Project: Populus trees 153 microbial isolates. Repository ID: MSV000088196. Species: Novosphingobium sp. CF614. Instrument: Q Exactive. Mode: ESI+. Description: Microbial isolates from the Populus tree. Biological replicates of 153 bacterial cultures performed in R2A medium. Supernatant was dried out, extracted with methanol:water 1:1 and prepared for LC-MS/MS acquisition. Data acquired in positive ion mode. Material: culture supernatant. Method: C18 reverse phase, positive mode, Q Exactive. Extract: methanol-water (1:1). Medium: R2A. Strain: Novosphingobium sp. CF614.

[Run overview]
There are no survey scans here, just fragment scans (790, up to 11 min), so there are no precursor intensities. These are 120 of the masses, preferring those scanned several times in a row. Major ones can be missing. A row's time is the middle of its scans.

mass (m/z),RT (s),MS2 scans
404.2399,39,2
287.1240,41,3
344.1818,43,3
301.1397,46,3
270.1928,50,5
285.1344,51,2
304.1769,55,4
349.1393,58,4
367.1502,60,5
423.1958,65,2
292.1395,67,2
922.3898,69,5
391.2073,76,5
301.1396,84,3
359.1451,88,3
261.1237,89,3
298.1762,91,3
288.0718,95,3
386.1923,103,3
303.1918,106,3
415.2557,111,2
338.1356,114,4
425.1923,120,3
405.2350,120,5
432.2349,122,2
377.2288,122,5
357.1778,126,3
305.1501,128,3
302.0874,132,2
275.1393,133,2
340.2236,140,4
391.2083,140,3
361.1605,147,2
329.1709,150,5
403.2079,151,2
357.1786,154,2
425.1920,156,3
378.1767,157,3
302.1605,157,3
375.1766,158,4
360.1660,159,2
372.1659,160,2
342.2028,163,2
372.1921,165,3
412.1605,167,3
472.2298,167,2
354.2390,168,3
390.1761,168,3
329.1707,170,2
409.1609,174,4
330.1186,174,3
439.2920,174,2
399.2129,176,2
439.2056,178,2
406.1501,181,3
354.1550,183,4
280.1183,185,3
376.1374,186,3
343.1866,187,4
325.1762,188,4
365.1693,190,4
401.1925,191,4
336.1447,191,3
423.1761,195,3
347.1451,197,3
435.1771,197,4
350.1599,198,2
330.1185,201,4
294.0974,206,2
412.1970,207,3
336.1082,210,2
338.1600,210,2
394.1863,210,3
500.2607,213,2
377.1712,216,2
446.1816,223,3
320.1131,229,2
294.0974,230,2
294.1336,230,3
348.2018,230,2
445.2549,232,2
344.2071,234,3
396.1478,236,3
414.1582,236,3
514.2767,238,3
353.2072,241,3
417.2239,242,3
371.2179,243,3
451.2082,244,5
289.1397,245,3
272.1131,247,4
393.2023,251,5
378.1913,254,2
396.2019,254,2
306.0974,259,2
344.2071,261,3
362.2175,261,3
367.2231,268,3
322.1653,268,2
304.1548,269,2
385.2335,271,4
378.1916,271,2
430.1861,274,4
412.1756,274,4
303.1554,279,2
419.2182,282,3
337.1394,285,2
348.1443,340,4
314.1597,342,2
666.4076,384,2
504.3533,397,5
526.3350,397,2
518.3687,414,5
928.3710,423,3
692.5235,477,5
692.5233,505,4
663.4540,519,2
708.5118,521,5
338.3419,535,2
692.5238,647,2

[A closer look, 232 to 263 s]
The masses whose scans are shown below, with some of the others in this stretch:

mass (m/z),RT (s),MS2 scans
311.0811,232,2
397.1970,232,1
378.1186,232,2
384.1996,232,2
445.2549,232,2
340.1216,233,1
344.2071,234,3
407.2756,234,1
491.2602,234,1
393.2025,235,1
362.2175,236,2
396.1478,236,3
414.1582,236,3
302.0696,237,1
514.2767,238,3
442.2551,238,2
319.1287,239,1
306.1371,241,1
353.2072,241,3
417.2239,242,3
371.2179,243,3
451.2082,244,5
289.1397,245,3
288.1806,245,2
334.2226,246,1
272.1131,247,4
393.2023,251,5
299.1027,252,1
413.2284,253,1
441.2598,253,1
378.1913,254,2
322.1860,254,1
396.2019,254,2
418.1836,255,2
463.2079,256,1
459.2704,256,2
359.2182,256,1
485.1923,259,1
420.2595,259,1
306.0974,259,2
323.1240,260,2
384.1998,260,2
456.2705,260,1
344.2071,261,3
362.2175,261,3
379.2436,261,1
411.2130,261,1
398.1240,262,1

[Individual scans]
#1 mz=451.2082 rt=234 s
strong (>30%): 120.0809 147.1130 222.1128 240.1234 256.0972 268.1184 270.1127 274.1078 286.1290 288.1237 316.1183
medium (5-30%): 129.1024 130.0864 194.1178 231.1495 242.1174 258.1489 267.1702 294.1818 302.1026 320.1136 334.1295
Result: Ion C22H31N2O8+, likely [M+H]+ of C22H30N2O8; structure open. Likely class: Carboxylic acids and derivatives.
Fragment ions:
- 120.0809 = C8H10N+
- 129.1024 = C6H13N2O+
- 130.0864 = C6H12NO2+
- 147.1130 = C6H15N2O2+
- 194.1178 = C11H16NO2+
- 222.1128 = C12H16NO3+
- 231.1495 = C14H19N2O+
- 240.1234 = C12H18NO4+
- 242.1174 = C15H16NO2+
- 256.0972 = C15H14NO3+ (C7H17NO5 lost)
- 258.1489 = C16H20NO2+ (C6H11NO6 lost)
- 267.1702 = C14H23N2O3+ (C8H8O5 lost)
- 268.1184 = C13H18NO5+ (C9H13NO3 lost)
- 270.1127 = C16H16NO3+ (C6H15NO5 lost)
- 274.1078 = C15H16NO4+ (C7H15NO4 lost)
- 286.1290 = C13H20NO6+ (C9H11NO2 lost)
- 288.1237 = C16H18NO4+ (C6H13NO4 lost)
- 294.1818 = C17H26O4+•
- 302.1026 = C16H16NO5+ (C6H15NO3 lost)
- 316.1183 = C17H18NO5+ (C5H13NO3 lost)
- 320.1136 = C16H18NO6+ (C6H13NO2 lost)
- 334.1295 = C17H20NO6+ (C5H11NO2 lost)

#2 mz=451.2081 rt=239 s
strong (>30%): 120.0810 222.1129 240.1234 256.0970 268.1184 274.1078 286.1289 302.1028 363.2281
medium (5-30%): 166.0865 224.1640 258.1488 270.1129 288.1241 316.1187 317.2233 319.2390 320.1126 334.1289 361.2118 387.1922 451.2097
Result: Ion C22H31N2O8+, likely [M+H]+ of C22H30N2O8; structure open. Likely class: Carboxylic acids and derivatives.
Fragment ions:
- 120.0810 = C8H10N+
- 166.0865 = C9H12NO2+
- 222.1129 = C12H16NO3+
- 224.1640 = C13H22NO2+
- 240.1234 = C12H18NO4+
- 256.0970 = C15H14NO3+ (C7H17NO5 lost)
- 258.1488 = C16H20NO2+ (C6H11NO6 lost)
- 268.1184 = C13H18NO5+ (C9H13NO3 lost)
- 270.1129 = C16H16NO3+ (C6H15NO5 lost)
- 274.1078 = C15H16NO4+ (C7H15NO4 lost)
- 286.1289 = C13H20NO6+ (C9H11NO2 lost)
- 288.1241 = C16H18NO4+ (C6H13NO4 lost)
- 302.1028 = C16H16NO5+ (C6H15NO3 lost)
- 316.1187 = C17H18NO5+ (C5H13NO3 lost)
- 317.2233 = C19H29N2O2+ (C3H2O6 lost)
- 319.2390 = C19H31N2O2+ (C3O6 lost)
- 320.1126 = C16H18NO6+ (C6H13NO2 lost)
- 334.1289 = C17H20NO6+ (C5H11NO2 lost)
- 361.2118 = C20H29N2O4+ (C2H2O4 lost)
- 363.2281 = C20H31N2O4+ (C2O4 lost)
- 387.1922 = C21H27N2O5+ (CH2O2 + H2O lost)
- 451.2097 = C22H31N2O8+ (precursor)

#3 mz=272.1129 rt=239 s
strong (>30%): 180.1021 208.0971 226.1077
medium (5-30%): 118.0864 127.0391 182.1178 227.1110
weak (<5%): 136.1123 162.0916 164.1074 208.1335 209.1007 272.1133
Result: Composition C12H18NO6+; not identified further. Likely class: Carboxylic acids and derivatives.
Fragment ions:
- 118.0864 = C5H12NO2+ (C7H6O4 lost)
- 127.0391 = C6H7O3+ (C6H11NO3 lost)
- 162.0916 = C10H12NO+ (C2H6O5 lost)
- 180.1021 = C10H14NO2+ (C2H4O4 lost)
- 182.1178 = C10H16NO2+ (C2H2O4 lost)
- 208.0971 = C11H14NO3+ (CH2O2 + H2O lost)
- 226.1077 = C11H16NO4+ (CH2O2 lost)
- 272.1133 = C12H18NO6+ (precursor)

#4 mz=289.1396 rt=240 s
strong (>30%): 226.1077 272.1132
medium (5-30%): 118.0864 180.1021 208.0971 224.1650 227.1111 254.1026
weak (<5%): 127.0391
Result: Composition C12H21N2O6+; not identified further.
Fragment ions:
- 118.0864 = C5H12NO2+ (C7H9NO4 lost)
- 127.0391 = C6H7O3+ (C6H14N2O3 lost)
- 180.1021 = C10H14NO2+ (C2H7NO4 lost)
- 208.0971 = C11H14NO3+
- 226.1077 = C11H16NO4+ (CH5NO2 lost)
- 254.1026 = C12H16NO5+ (H2O + NH3 lost)
- 272.1132 = C12H18NO6+ (NH3 lost)

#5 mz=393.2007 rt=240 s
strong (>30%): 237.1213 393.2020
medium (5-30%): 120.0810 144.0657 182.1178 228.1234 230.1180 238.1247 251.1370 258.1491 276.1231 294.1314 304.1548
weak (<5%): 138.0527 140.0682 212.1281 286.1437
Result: Best ion formula, uncertain: C20H29N2O6+. This scan alone may not settle the call.
Fragment ions:
- 120.0810 = C8H10N+
- 144.0657 = C6H10NO3+
- 182.1178 = C10H16NO2+
- 228.1234 = C11H18NO4+ (C9H11NO2 lost)
- 230.1180 = C14H16NO2+ (C6H13NO4 lost)
- 258.1491 = C16H20NO2+ (C4H9NO4 lost)
- 276.1231 = C15H18NO4+ (C5H11NO2 lost)
- 304.1548 = C17H22NO4+ (C3H7NO2 lost)
- 393.2020 = C20H29N2O6+ (precursor)

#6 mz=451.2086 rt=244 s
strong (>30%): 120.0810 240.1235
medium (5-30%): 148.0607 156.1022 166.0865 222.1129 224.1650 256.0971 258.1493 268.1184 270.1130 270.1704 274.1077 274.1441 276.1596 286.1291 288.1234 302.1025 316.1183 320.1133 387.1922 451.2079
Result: Ion C22H31N2O8+, likely [M+H]+ of C22H30N2O8; structure open.
Fragment ions:
- 120.0810 = C8H10N+
- 148.0607 = C5H10NO4+
- 156.1022 = C8H14NO2+
- 166.0865 = C9H12NO2+
- 222.1129 = C12H16NO3+
- 224.1650 = C13H22NO2+
- 240.1235 = C12H18NO4+
- 256.0971 = C15H14NO3+ (C7H17NO5 lost)
- 258.1493 = C16H20NO2+ (C6H11NO6 lost)
- 268.1184 = C13H18NO5+ (C9H13NO3 lost)
- 270.1130 = C16H16NO3+ (C6H15NO5 lost)
- 270.1704 = C14H24NO4+ (C8H7NO4 lost)
- 274.1077 = C15H16NO4+ (C7H15NO4 lost)
- 274.1441 = C16H20NO3+ (C6H11NO5 lost)
- 276.1596 = C16H22NO3+ (C6H9NO5 lost)
- 286.1291 = C13H20NO6+ (C9H11NO2 lost)
- 288.1234 = C16H18NO4+ (C6H13NO4 lost)
- 302.1025 = C16H16NO5+ (C6H15NO3 lost)
- 316.1183 = C17H18NO5+ (C5H13NO3 lost)
- 320.1133 = C16H18NO6+ (C6H13NO2 lost)
- 387.1922 = C21H27N2O5+ (CH2O2 + H2O lost)
- 451.2079 = C22H31N2O8+ (precursor)

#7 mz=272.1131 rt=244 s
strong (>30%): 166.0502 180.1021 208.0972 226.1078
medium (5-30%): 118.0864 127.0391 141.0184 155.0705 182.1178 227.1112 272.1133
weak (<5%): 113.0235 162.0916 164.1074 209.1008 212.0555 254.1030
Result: Composition C12H18NO6+; not identified further. Likely class: Carboxylic acids and derivatives.
Fragment ions:
- 113.0235 = C5H5O3+ (C7H13NO3 lost)
- 118.0864 = C5H12NO2+ (C7H6O4 lost)
- 127.0391 = C6H7O3+ (C6H11NO3 lost)
- 141.0184 = C6H5O4+ (C6H13NO2 lost)
- 155.0705 = C8H11O3+ (C4H7NO3 lost)
- 162.0916 = C10H12NO+ (C2H6O5 lost)
- 164.1074 = C10H14NO+ (C2H4O5 lost)
- 166.0502 = C8H8NO3+ (C4H10O3 lost)
- 180.1021 = C10H14NO2+ (C2H4O4 lost)
- 182.1178 = C10H16NO2+ (C2H2O4 lost)
- 208.0972 = C11H14NO3+ (CH2O2 + H2O lost)
- 212.0555 = C9H10NO5+ (C3H8O lost)
- 226.1078 = C11H16NO4+ (CH2O2 lost)
- 254.1030 = C12H16NO5+ (H2O lost)
- 272.1133 = C12H18NO6+ (precursor)

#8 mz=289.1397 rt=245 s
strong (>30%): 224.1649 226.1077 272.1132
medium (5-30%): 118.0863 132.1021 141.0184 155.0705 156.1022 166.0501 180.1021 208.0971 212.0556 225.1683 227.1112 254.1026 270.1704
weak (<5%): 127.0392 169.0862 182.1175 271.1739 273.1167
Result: Ion C12H21N2O6+, likely [M+NH4]+ of C12H17NO6; structure open. Likely class: Carboxylic acids and derivatives.
Fragment ions:
- 118.0863 = C5H12NO2+ (C7H9NO4 lost)
- 132.1021 = C6H14NO2+ (C6H7NO4 lost)
- 141.0184 = C6H5O4+ (C6H16N2O2 lost)
- 155.0705 = C8H11O3+ (C4H10N2O3 lost)
- 156.1022 = C8H14NO2+ (C4H7NO4 lost)
- 180.1021 = C10H14NO2+ (C2H7NO4 lost)
- 208.0971 = C11H14NO3+
- 212.0556 = C9H10NO5+
- 226.1077 = C11H16NO4+ (CH5NO2 lost)
- 254.1026 = C12H16NO5+ (H2O + NH3 lost)
- 272.1132 = C12H18NO6+ (NH3 lost)

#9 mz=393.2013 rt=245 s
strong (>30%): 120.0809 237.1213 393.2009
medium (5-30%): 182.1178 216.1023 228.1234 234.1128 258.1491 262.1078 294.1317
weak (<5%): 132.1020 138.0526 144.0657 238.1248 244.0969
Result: Ion C20H29N2O6+, likely [M+H]+ of C20H28N2O6; structure open. Likely class: Carboxylic acids and derivatives. This scan alone may not settle the call.
Fragment ions:
- 120.0809 = C8H10N+
- 132.1020 = C6H14NO2+
- 182.1178 = C10H16NO2+
- 216.1023 = C13H14NO2+ (C7H15NO4 lost)
- 228.1234 = C11H18NO4+ (C9H11NO2 lost)
- 234.1128 = C13H16NO3+ (C7H13NO3 lost)
- 258.1491 = C16H20NO2+ (C4H9NO4 lost)
- 262.1078 = C14H16NO4+ (C6H13NO2 lost)
- 393.2009 = C20H29N2O6+ (precursor)

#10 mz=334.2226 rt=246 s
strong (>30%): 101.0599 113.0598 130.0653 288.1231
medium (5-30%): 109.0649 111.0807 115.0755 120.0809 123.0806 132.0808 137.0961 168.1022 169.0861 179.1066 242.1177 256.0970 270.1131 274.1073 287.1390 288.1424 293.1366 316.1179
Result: Ion C16H32NO6+, likely [M+H]+ of C16H31NO6; structure open. This scan alone may not settle the call.
Ranked candidates for C16H31NO6 [M+H]+:
- CCCCCCCC(O)CC(=O)NC1C(O)OC(C)C(O)C1O (in silico) 0.10
- CCCCCCCC(O)CC(=O)NC1COC(CO)C(O)C1O (in silico) 0.05
- none of these 0.85
Fragment ions:
- 101.0599 = C5H9O2+
- 109.0649 = C7H9O+
- 111.0807 = C7H11O+
- 113.0598 = C6H9O2+
- 115.0755 = C6H11O2+
- 120.0809 = C8H10N+
- 123.0806 = C8H11O+
- 130.0653 = C9H8N+
- 132.0808 = C9H10N+
- 137.0961 = C9H13O+
- 168.1022 = C9H14NO2+
- 169.0861 = C9H13O3+
- 179.1066 = C11H15O2+

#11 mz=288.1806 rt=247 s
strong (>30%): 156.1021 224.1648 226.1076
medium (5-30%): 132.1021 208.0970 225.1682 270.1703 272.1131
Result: Ion C14H26NO5+, likely [M+H]+ of C14H25NO5; structure open.
Fragment ions:
- 132.1021 = C6H14NO2+ (C8H12O3 lost)
- 156.1021 = C8H14NO2+ (C6H12O3 lost)
- 208.0970 = C11H14NO3+
- 224.1648 = C13H22NO2+ (CH2O2 + H2O lost)
- 226.1076 = C11H16NO4+
- 270.1703 = C14H24NO4+ (H2O lost)

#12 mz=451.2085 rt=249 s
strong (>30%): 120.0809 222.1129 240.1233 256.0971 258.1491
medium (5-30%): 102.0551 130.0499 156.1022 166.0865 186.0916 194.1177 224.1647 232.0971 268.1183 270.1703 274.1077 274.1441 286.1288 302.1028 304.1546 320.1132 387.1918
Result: Ion C22H31N2O8+, likely [M+H]+ of C22H30N2O8; structure open. Likely class: Carboxylic acids and derivatives.
Fragment ions:
- 102.0551 = C4H8NO2+
- 120.0809 = C8H10N+
- 130.0499 = C5H8NO3+
- 156.1022 = C8H14NO2+
- 166.0865 = C9H12NO2+
- 186.0916 = C12H12NO+
- 194.1177 = C11H16NO2+
- 222.1129 = C12H16NO3+
- 224.1647 = C13H22NO2+
- 232.0971 = C13H14NO3+
- 240.1233 = C12H18NO4+
- 256.0971 = C15H14NO3+ (C7H17NO5 lost)
- 258.1491 = C16H20NO2+ (C6H11NO6 lost)
- 268.1183 = C13H18NO5+ (C9H13NO3 lost)
- 270.1703 = C14H24NO4+ (C8H7NO4 lost)
- 274.1077 = C15H16NO4+ (C7H15NO4 lost)
- 274.1441 = C16H20NO3+ (C6H11NO5 lost)
- 286.1288 = C13H20NO6+ (C9H11NO2 lost)
- 302.1028 = C16H16NO5+ (C6H15NO3 lost)
- 304.1546 = C17H22NO4+ (C5H9NO4 lost)
- 320.1132 = C16H18NO6+ (C6H13NO2 lost)
- 387.1918 = C21H27N2O5+ (CH2O2 + H2O lost)

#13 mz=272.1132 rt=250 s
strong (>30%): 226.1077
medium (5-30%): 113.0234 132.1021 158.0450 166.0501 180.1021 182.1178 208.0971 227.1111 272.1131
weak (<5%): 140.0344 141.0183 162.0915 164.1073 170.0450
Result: Comes out with scan 8, and the two masses fit one molecule, C12H17NO6, as [M+NH4]+ there and [M+H]+ here. The ion is then C12H18NO6+.
Fragment ions:
- 113.0234 = C5H5O3+ (C7H13NO3 lost)
- 132.1021 = C6H14NO2+ (C6H4O4 lost)
- 140.0344 = C6H6NO3+ (C6H12O3 lost)
- 141.0183 = C6H5O4+ (C6H13NO2 lost)
- 158.0450 = C6H8NO4+ (C6H10O2 lost)
- 164.1073 = C10H14NO+ (C2H4O5 lost)
- 166.0501 = C8H8NO3+ (C4H10O3 lost)
- 180.1021 = C10H14NO2+ (C2H4O4 lost)
- 182.1178 = C10H16NO2+ (C2H2O4 lost)
- 208.0971 = C11H14NO3+ (CH2O2 + H2O lost)
- 226.1077 = C11H16NO4+ (CH2O2 lost)
- 272.1131 = C12H18NO6+ (precursor)

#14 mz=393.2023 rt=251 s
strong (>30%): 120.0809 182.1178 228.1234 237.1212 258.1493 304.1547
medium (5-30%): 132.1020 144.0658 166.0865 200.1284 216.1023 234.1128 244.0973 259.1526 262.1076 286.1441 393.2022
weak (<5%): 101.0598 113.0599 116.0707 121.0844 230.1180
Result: Best ion formula, uncertain: C20H29N2O6+.
Fragment ions:
- 101.0598 = C5H9O2+
- 113.0599 = C6H9O2+
- 116.0707 = C5H10NO2+
- 120.0809 = C8H10N+
- 132.1020 = C6H14NO2+
- 144.0658 = C6H10NO3+
- 166.0865 = C9H12NO2+
- 182.1178 = C10H16NO2+
- 200.1284 = C10H18NO3+ (C10H11NO3 lost)
- 216.1023 = C13H14NO2+ (C7H15NO4 lost)
- 228.1234 = C11H18NO4+ (C9H11NO2 lost)
- 230.1180 = C14H16NO2+ (C6H13NO4 lost)
- 234.1128 = C13H16NO3+ (C7H13NO3 lost)
- 244.0973 = C14H14NO3+ (C6H15NO3 lost)
- 258.1493 = C16H20NO2+ (C4H9NO4 lost)
- 262.1076 = C14H16NO4+ (C6H13NO2 lost)
- 286.1441 = C17H20NO3+ (C3H9NO3 lost)
- 304.1547 = C17H22NO4+ (C3H7NO2 lost)
- 393.2022 = C20H29N2O6+ (precursor)

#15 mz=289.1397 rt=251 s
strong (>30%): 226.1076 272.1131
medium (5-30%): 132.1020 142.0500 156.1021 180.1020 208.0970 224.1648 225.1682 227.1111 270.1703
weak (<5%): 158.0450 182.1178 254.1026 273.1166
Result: Composition C12H21N2O6+; not identified further. Likely class: Carboxylic acids and derivatives.
Fragment ions:
- 132.1020 = C6H14NO2+ (C6H7NO4 lost)
- 142.0500 = C6H8NO3+ (C6H13NO3 lost)
- 156.1021 = C8H14NO2+ (C4H7NO4 lost)
- 180.1020 = C10H14NO2+ (C2H7NO4 lost)
- 208.0970 = C11H14NO3+
- 226.1076 = C11H16NO4+ (CH5NO2 lost)
- 272.1131 = C12H18NO6+ (NH3 lost)

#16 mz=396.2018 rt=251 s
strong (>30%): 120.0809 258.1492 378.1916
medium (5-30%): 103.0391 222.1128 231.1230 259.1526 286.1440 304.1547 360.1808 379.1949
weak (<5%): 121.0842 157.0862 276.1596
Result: Ion C20H30NO7+, likely [M+H]+ of C20H29NO7; structure open. Likely class: Carboxylic acids and derivatives.
Fragment ions:
- 103.0391 = C4H7O3+
- 120.0809 = C8H10N+
- 157.0862 = C8H13O3+
- 222.1128 = C12H16NO3+ (C8H14O4 lost)
- 231.1230 = C11H19O5+ (C9H11NO2 lost)
- 258.1492 = C16H20NO2+ (C4H10O5 lost)
- 286.1440 = C17H20NO3+
- 304.1547 = C17H22NO4+ (C3H8O3 lost)
- 360.1808 = C20H26NO5+ (2 H2O lost)
- 378.1916 = C20H28NO6+ (H2O lost)

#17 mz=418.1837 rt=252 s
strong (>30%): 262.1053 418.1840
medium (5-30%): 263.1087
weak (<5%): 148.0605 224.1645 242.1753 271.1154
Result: Appears at about the same time as scan 16, and the two masses fit one molecule, C20H29NO7, as [M+H]+ there and [M+Na]+ here. The ion is then C20H29NNaO7+.
Fragment ions:
- 242.1753 = C13H24NO3+ (C7H5NaO4 lost)
- 262.1053 = C12H17NNaO4+ (C8H12O3 lost)
- 271.1154 = C11H20NaO6+ (C9H9NO lost)
- 418.1840 = C20H29NNaO7+ (precursor)

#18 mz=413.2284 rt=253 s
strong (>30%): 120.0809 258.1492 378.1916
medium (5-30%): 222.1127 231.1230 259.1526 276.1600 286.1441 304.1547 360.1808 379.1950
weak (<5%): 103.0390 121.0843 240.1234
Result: Elutes with scan 16, and together they fit one molecule, C20H29NO7, as [M+H]+ there and [M+NH4]+ here. So this ion is probably C20H33N2O7+.
Fragment ions:
- 103.0390 = C4H7O3+
- 120.0809 = C8H10N+
- 222.1127 = C12H16NO3+ (C8H17NO4 lost)
- 231.1230 = C11H19O5+ (C9H14N2O2 lost)
- 276.1600 = C16H22NO3+ (C4H11NO4 lost)
- 286.1441 = C17H20NO3+
- 304.1547 = C17H22NO4+
- 360.1808 = C20H26NO5+ (2 H2O + NH3 lost)
- 378.1916 = C20H28NO6+ (H2O + NH3 lost)

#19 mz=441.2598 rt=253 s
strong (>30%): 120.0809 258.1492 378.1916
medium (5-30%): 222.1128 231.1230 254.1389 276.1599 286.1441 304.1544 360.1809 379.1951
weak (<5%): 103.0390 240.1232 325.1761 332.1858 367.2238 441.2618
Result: Best ion formula, uncertain: C22H37N2O7+. Another ion of the same compound would help confirm this.
Fragment ions:
- 120.0809 = C8H10N+
- 222.1128 = C12H16NO3+
- 231.1230 = C11H19O5+
- 254.1389 = C13H20NO4+ (C9H17NO3 lost)
- 276.1599 = C16H22NO3+ (C6H15NO4 lost)
- 325.1761 = C16H25N2O5+ (C6H12O2 lost)
- 360.1809 = C20H26NO5+
- 378.1916 = C20H28NO6+
- 441.2618 = C22H37N2O7+ (precursor)

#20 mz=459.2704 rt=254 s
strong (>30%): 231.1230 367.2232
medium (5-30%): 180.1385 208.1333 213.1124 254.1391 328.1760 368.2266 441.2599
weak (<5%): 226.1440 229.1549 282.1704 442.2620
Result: Formula only (level 4): C22H38N2O8, [M+H]+.
Fragment ions:
- 180.1385 = C11H18NO+
- 208.1333 = C12H18NO2+
- 213.1124 = C11H17O4+
- 231.1230 = C11H19O5+
- 254.1391 = C13H20NO4+
- 282.1704 = C15H24NO4+ (C7H15NO4 lost)
- 328.1760 = C16H26NO6+ (C6H13NO2 lost)
- 367.2232 = C19H31N2O5+ (C3H8O3 lost)
- 441.2599 = C22H37N2O7+ (H2O lost)

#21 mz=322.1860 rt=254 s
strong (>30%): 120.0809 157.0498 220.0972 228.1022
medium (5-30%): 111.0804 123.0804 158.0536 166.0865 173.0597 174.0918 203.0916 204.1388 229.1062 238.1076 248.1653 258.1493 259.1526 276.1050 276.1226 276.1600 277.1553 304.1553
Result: Composition C14H28NO7+; not identified further. This scan alone may not settle the call.
Fragment ions:
- 111.0804 = C7H11O+
- 123.0804 = C8H11O+
- 157.0498 = C7H9O4+
- 166.0865 = C9H12NO2+
- 173.0597 = C11H9O2+
- 174.0918 = C11H12NO+
- 203.0916 = C9H15O5+ (C5H13NO2 lost)
- 204.1388 = C13H18NO+
- 220.0972 = C12H14NO3+
- 238.1076 = C12H16NO4+

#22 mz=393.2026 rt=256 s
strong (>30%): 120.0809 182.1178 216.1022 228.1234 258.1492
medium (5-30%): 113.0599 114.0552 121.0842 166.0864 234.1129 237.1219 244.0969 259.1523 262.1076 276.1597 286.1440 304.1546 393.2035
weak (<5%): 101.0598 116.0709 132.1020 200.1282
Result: Best ion formula, uncertain: C20H29N2O6+.
Fragment ions:
- 113.0599 = C6H9O2+
- 114.0552 = C5H8NO2+
- 120.0809 = C8H10N+
- 132.1020 = C6H14NO2+
- 166.0864 = C9H12NO2+
- 182.1178 = C10H16NO2+
- 200.1282 = C10H18NO3+ (C10H11NO3 lost)
- 216.1022 = C13H14NO2+ (C7H15NO4 lost)
- 228.1234 = C11H18NO4+ (C9H11NO2 lost)
- 234.1129 = C13H16NO3+ (C7H13NO3 lost)
- 244.0969 = C14H14NO3+ (C6H15NO3 lost)
- 258.1492 = C16H20NO2+ (C4H9NO4 lost)
- 262.1076 = C14H16NO4+ (C6H13NO2 lost)
- 276.1597 = C16H22NO3+ (C4H7NO3 lost)
- 286.1440 = C17H20NO3+ (C3H9NO3 lost)
- 304.1546 = C17H22NO4+ (C3H7NO2 lost)
- 393.2035 = C20H29N2O6+ (precursor)

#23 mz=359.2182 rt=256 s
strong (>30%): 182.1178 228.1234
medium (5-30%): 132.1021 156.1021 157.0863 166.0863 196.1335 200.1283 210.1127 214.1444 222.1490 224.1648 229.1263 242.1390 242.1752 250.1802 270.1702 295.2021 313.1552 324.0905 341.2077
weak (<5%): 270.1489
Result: Best ion formula, uncertain: C17H31N2O6+.
Fragment ions:
- 132.1021 = C6H14NO2+
- 156.1021 = C8H14NO2+
- 157.0863 = C8H13O3+
- 166.0863 = C9H12NO2+ (C8H19NO4 lost)
- 182.1178 = C10H16NO2+ (C7H15NO4 lost)
- 196.1335 = C11H18NO2+ (C6H13NO4 lost)
- 200.1283 = C10H18NO3+ (C7H13NO3 lost)
- 210.1127 = C11H16NO3+ (C6H15NO3 lost)
- 214.1444 = C11H20NO3+ (C6H11NO3 lost)
- 222.1490 = C13H20NO2+ (C4H11NO4 lost)
- 224.1648 = C13H22NO2+ (C4H9NO4 lost)
- 228.1234 = C11H18NO4+ (C6H13NO2 lost)
- 242.1390 = C12H20NO4+ (C5H11NO2 lost)
- 242.1752 = C13H24NO3+ (C4H7NO3 lost)
- 250.1802 = C15H24NO2+ (C2H7NO4 lost)
- 270.1489 = C17H20NO2+
- 270.1702 = C14H24NO4+ (C3H7NO2 lost)
- 295.2021 = C16H27N2O3+ (CH2O2 + H2O lost)
- 341.2077 = C17H29N2O5+ (H2O lost)

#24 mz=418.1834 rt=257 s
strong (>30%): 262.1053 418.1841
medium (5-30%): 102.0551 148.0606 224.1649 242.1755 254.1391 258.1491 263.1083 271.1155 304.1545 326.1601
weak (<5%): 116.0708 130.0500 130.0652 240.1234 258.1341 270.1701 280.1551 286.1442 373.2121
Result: Elutes with scan 16, and together they fit one molecule, C20H29NO7, as [M+H]+ there and [M+Na]+ here. That would make the ion C20H29NNaO7+.
Fragment ions:
- 102.0551 = C4H8NO2+
- 116.0708 = C5H10NO2+
- 148.0606 = C5H10NO4+
- 224.1649 = C13H22NO2+ (C7H7NaO5 lost)
- 242.1755 = C13H24NO3+ (C7H5NaO4 lost)
- 254.1391 = C13H20NO4+ (C7H9NaO3 lost)
- 258.1491 = C16H20NO2+ (C4H9NaO5 lost)
- 262.1053 = C12H17NNaO4+ (C8H12O3 lost)
- 270.1701 = C14H24NO4+ (C6H5NaO3 lost)
- 271.1155 = C11H20NaO6+ (C9H9NO lost)
- 280.1551 = C15H22NO4+ (C5H7NaO3 lost)
- 286.1442 = C17H20NO3+
- 304.1545 = C17H22NO4+ (C3H7NaO3 lost)
- 326.1601 = C16H24NO6+ (C4H5NaO lost)
- 418.1841 = C20H29NNaO7+ (precursor)

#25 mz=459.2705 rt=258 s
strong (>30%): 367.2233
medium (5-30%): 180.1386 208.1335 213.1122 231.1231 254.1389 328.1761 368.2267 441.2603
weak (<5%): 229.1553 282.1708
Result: Level 4: C22H38N2O8 | [M+H]+.
Fragment ions:
- 180.1386 = C11H18NO+
- 208.1335 = C12H18NO2+
- 213.1122 = C11H17O4+
- 231.1231 = C11H19O5+
- 254.1389 = C13H20NO4+
- 328.1761 = C16H26NO6+ (C6H13NO2 lost)
- 367.2233 = C19H31N2O5+ (C3H8O3 lost)
- 441.2603 = C22H37N2O7+ (H2O lost)

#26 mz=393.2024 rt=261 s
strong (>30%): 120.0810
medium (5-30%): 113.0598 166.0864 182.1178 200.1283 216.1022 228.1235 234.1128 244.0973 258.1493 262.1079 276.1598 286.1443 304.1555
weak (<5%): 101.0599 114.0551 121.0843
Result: Best ion formula, uncertain: C20H29N2O6+.
Fragment ions:
- 113.0598 = C6H9O2+
- 120.0810 = C8H10N+
- 166.0864 = C9H12NO2+
- 182.1178 = C10H16NO2+
- 200.1283 = C10H18NO3+ (C10H11NO3 lost)
- 216.1022 = C13H14NO2+ (C7H15NO4 lost)
- 228.1235 = C11H18NO4+ (C9H11NO2 lost)
- 234.1128 = C13H16NO3+ (C7H13NO3 lost)
- 244.0973 = C14H14NO3+ (C6H15NO3 lost)
- 258.1493 = C16H20NO2+ (C4H9NO4 lost)
- 262.1079 = C14H16NO4+ (C6H13NO2 lost)
- 276.1598 = C16H22NO3+ (C4H7NO3 lost)
- 286.1443 = C17H20NO3+ (C3H9NO3 lost)
- 304.1555 = C17H22NO4+ (C3H7NO2 lost)

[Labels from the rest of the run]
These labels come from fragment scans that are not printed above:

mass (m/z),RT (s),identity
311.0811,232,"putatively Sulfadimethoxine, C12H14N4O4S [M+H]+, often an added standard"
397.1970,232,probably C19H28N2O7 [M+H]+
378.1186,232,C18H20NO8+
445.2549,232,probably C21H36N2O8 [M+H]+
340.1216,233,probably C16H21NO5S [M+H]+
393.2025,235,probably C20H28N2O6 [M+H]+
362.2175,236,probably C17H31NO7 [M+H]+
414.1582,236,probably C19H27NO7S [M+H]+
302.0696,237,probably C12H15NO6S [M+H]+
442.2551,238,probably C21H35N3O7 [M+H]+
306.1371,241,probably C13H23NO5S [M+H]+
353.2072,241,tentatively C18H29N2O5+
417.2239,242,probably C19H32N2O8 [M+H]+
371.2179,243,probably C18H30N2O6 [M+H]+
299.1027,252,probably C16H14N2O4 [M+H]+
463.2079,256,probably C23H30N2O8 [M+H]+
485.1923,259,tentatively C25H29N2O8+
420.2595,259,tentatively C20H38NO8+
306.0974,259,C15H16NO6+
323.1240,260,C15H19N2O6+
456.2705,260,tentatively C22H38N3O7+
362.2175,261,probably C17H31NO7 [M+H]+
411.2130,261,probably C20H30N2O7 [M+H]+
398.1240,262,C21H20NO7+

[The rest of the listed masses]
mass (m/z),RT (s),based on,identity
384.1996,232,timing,probably [M+Na]+ of the molecule that gives 362.2175 (C17H31NO7)
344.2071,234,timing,probably [M+H-H2O]+ of the molecule that gives 362.2175 (C17H31NO7)
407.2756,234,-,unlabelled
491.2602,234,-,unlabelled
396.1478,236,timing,probably [M+H-H2O]+ of the molecule that gives 414.1582 (C19H27NO7S)
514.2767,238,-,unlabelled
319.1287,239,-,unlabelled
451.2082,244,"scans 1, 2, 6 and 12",probably C22H30N2O8 [M+H]+
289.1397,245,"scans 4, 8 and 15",probably C12H17NO6 [M+NH4]+
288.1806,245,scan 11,probably C14H25NO5 [M+H]+
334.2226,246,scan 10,probably C16H31NO6 [M+H]+
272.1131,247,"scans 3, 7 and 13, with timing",probably [M+H]+ of the molecule that gives 289.1397 (C12H17NO6)
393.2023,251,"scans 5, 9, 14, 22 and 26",probably C20H28N2O6 [M+H]+
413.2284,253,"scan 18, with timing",probably [M+NH4]+ of the molecule that gives 396.2019 (C20H29NO7)
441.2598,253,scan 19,tentatively C22H37N2O7+
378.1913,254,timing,probably [M+H-H2O]+ of the molecule that gives 396.2019 (C20H29NO7)
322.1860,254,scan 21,probably C14H28NO7+
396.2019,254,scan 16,probably C20H29NO7 [M+H]+
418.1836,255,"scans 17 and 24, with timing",probably [M+Na]+ of the molecule that gives 396.2019 (C20H29NO7)
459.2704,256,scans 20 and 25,probably C22H38N2O8 [M+H]+
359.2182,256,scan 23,tentatively C17H31N2O6+
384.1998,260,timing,probably [M+Na]+ of the molecule that gives 362.2175 (C17H31NO7)
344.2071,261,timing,probably [M+H-H2O]+ of the molecule that gives 362.2175 (C17H31NO7)
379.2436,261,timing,probably [M+NH4]+ of the molecule that gives 362.2175 (C17H31NO7)

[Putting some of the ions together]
- At 236 s, 3 masses probably come from one molecule, C17H31NO7: 362.2175 [M+H]+, 384.1996 [M+Na]+ and 344.2071 [M+H-H2O]+.
- At 236 s, 2 masses probably come from one molecule, C19H27NO7S: 414.1582 [M+H]+ and 396.1478 [M+H-H2O]+.
- At 245 s, 2 masses probably come from one molecule, C12H17NO6: 289.1397 [M+NH4]+ and 272.1131 [M+H]+.
- At 254 s, 4 masses probably come from one molecule, C20H29NO7: 396.2019 [M+H]+, 418.1836 [M+Na]+, 413.2284 [M+NH4]+ and 378.1913 [M+H-H2O]+.
- At 261 s, 4 masses probably come from one molecule, C17H31NO7: 362.2175 [M+H]+, 384.1998 [M+Na]+, 379.2436 [M+NH4]+ and 344.2071 [M+H-H2O]+.